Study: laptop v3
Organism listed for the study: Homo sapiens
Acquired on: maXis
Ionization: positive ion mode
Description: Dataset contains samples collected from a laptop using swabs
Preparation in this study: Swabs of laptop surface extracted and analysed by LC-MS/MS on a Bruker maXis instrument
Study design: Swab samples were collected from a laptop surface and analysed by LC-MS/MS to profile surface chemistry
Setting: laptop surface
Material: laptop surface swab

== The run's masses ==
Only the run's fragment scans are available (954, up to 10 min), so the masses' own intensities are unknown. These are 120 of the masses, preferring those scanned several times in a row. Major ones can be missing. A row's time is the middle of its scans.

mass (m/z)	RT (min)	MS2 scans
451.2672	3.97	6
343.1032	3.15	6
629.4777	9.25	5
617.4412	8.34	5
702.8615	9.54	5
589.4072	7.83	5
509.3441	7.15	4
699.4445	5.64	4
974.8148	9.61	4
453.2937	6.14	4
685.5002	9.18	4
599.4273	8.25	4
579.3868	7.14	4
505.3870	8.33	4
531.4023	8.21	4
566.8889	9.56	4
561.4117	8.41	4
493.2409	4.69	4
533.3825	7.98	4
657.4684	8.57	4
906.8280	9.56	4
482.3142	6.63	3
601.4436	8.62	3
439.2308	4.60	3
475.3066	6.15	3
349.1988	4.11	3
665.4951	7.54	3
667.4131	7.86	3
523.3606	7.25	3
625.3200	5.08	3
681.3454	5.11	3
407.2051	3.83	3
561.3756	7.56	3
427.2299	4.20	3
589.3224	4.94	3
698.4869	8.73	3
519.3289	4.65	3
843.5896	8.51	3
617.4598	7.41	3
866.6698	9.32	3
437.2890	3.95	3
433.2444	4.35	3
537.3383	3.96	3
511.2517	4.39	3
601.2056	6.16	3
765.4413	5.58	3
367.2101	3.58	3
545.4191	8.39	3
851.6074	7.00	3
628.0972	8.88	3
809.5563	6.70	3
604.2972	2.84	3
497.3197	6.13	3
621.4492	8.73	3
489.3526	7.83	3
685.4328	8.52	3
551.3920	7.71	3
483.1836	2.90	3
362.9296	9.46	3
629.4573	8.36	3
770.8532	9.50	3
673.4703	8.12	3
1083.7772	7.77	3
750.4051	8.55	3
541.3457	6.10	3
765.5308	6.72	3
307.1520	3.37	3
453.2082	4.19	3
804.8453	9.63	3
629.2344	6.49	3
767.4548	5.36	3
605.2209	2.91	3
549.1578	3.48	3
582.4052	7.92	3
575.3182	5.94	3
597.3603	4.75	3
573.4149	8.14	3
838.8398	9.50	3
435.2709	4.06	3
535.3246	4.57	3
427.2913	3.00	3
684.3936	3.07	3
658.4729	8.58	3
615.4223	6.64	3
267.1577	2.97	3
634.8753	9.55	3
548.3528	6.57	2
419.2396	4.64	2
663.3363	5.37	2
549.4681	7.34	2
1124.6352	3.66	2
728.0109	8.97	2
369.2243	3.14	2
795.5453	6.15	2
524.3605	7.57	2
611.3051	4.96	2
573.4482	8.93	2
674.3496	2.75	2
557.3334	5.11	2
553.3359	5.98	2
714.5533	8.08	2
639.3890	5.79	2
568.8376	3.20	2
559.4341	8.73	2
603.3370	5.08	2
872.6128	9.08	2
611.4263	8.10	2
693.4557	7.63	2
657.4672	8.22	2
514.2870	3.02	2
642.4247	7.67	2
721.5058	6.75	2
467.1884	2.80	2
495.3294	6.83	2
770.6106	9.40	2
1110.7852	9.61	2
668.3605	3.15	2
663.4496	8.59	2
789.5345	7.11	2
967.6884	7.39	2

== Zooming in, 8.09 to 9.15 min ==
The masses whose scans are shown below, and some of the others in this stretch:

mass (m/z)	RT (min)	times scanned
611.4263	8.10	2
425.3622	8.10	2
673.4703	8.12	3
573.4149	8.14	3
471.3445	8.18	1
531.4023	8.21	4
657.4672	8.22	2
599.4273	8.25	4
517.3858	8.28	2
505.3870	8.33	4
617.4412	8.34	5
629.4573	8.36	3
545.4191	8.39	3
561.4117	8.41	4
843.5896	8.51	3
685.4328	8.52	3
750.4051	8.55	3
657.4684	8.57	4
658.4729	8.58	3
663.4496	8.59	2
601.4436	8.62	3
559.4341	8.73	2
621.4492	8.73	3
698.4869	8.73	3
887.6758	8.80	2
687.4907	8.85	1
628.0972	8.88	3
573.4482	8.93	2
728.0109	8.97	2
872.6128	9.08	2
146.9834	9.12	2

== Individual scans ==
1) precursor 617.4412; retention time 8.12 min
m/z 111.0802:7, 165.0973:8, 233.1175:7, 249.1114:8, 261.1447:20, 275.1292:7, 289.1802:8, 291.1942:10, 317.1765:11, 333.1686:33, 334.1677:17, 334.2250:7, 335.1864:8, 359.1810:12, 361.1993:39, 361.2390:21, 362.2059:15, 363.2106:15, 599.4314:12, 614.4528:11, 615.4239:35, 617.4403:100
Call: Ion formula probably C37H61O7+.

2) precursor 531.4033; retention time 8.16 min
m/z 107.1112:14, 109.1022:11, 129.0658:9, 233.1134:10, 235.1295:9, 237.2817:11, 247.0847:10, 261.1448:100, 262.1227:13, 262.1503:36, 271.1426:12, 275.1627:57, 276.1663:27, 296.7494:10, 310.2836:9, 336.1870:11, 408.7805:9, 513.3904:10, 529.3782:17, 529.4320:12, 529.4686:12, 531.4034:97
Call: Ion formula probably C33H55O5+. This scan alone may not settle the call. Some main peaks are unassigned, so the spectrum may be mixed.

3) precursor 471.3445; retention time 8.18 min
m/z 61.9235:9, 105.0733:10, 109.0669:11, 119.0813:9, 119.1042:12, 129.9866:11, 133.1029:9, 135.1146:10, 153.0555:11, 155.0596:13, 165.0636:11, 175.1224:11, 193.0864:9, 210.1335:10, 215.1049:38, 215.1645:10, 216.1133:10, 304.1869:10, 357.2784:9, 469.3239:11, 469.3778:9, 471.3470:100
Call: Ion formula probably C28H48NaO4+.

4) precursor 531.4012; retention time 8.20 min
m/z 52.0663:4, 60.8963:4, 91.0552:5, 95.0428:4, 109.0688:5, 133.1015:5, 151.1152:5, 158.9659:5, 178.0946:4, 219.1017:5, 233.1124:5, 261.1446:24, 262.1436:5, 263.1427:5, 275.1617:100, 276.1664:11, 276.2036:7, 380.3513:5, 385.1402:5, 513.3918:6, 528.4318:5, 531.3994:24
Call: Ion formula probably C33H55O5+. This scan alone may not settle the call.

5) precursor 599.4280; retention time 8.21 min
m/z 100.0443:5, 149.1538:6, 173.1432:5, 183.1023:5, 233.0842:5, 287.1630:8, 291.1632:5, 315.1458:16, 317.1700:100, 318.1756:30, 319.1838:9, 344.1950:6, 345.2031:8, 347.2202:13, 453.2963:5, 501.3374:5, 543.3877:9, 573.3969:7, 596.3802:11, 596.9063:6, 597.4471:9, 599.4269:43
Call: Ion formula probably C35H60NaO6+.

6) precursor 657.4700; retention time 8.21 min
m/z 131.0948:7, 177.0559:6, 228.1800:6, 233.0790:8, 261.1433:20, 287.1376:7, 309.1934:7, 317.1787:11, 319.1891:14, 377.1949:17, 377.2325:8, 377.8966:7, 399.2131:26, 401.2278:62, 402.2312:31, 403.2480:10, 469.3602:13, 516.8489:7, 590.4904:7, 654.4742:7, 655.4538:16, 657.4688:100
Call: Ion formula probably C38H66NaO7+.
Fragment ions: m/z 657.4688 precursor; m/z 590.4904 C37H66O5+•; m/z 403.2480 C24H35O5+; m/z 401.2278 C22H34NaO5+; m/z 399.2131 C22H32NaO5+; m/z 377.2325 C22H33O5+; m/z 233.0790 C11H14NaO4+

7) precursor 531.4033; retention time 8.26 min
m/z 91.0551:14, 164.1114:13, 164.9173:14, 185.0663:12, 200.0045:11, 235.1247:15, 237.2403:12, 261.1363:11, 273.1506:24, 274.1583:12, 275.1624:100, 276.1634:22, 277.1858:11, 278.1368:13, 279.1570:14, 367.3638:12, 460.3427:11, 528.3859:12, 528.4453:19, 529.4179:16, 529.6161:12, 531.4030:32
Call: Ion formula probably C33H55O5+.

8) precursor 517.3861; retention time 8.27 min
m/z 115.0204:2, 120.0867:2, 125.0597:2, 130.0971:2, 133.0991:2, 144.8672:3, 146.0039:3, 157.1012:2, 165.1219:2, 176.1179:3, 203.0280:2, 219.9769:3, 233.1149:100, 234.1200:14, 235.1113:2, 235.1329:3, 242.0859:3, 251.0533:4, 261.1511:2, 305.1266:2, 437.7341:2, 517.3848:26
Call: Likely formula C30H54O5 ([M+Na]+, ion C30H54NaO5+). This scan alone may not settle the call.
Fragment ions: m/z 517.3848 precursor; m/z 233.1149 C12H18NaO3+

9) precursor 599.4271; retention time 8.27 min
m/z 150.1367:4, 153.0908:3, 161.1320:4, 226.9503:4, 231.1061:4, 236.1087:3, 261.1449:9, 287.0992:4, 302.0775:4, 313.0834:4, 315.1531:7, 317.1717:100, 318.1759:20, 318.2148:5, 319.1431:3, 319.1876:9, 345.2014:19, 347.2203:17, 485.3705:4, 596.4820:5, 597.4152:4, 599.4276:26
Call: Ion formula probably C35H60NaO6+.
Fragment ions: m/z 599.4276 precursor; m/z 345.2014 C19H30NaO4+; m/z 319.1876 C17H28NaO4+; m/z 317.1717 C17H26NaO4+; m/z 261.1449 C14H22NaO3+

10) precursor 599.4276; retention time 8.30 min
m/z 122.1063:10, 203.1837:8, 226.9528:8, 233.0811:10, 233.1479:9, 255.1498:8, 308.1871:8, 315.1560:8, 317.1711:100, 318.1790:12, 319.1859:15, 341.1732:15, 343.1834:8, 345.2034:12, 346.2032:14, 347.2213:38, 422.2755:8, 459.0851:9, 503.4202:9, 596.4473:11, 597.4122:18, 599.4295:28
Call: Ion formula probably C35H60NaO6+. This scan alone may not settle the call.
Fragment ions: m/z 599.4295 precursor; m/z 503.4202 C34H56NaO+ (CH4O5 lost); m/z 345.2034 C19H30NaO4+; m/z 341.1732 C19H26NaO4+; m/z 319.1859 C17H28NaO4+; m/z 318.1790 C17H27NaO4+•; m/z 317.1711 C17H26NaO4+; m/z 315.1560 C17H24NaO4+; m/z 233.0811 C13H13O4+

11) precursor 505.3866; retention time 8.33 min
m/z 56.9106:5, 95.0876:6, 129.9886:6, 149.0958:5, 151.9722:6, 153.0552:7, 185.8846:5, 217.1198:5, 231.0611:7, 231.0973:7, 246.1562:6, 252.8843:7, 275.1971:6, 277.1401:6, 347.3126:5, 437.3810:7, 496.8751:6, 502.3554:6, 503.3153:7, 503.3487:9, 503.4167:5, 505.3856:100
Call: Ion formula probably C31H53O5+. This scan alone may not settle the call.

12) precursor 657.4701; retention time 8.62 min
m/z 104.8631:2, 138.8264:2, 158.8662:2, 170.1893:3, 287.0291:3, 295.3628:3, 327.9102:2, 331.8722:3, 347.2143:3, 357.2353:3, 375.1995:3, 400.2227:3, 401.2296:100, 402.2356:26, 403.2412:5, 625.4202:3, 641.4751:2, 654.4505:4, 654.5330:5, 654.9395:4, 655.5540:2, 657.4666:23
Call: Likely formula C38H66O7 ([M+Na]+, ion C38H66NaO7+).
Fragment ions: m/z 657.4666 precursor; m/z 401.2296 C22H34NaO5+

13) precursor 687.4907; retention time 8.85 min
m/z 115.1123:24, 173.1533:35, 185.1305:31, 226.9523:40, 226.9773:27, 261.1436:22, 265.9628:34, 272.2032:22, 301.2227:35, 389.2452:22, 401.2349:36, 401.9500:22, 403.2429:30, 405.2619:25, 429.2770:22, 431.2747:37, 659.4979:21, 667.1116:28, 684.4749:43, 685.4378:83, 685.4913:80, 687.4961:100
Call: Losses from the precursor: CO to 659.4979. Fragments with one fitting formula: 115.1123 C7H15O+. Formula: undetermined. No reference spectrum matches.

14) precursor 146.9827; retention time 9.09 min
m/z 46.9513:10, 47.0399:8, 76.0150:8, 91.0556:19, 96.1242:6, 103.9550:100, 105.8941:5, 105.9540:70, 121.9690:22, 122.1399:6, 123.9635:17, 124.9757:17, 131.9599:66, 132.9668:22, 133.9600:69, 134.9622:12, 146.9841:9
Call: Reads as inorganic or metal-containing ion.

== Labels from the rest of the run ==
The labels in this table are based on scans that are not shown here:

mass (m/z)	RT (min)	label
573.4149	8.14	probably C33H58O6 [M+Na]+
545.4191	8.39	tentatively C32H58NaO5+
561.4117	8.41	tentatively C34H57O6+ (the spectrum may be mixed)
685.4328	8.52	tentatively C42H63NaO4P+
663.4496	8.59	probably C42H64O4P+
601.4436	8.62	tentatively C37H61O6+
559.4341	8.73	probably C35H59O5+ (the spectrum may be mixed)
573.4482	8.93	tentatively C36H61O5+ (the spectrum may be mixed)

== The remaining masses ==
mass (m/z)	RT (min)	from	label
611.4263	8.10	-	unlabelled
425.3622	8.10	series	probably an ethoxylated polymer, one of a series 44.026 Da apart in neutral mass
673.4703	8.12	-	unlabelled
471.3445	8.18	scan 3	tentatively C28H48NaO4+
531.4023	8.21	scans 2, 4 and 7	tentatively C33H55O5+ (the spectrum may be mixed)
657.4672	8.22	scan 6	tentatively C38H66NaO7+
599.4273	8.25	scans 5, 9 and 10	tentatively C35H60NaO6+
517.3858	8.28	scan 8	probably C30H54O5 [M+Na]+
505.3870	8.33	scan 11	tentatively C31H53O5+
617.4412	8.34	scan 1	tentatively C37H61O7+
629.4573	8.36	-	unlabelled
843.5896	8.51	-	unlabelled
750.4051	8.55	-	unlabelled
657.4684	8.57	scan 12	probably C38H66O7 [M+Na]+
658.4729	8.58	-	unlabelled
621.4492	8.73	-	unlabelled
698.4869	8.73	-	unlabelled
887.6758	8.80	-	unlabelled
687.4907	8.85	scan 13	unlabelled
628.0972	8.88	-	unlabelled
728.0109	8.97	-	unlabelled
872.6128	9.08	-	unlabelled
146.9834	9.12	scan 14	probably an inorganic or metal-containing ion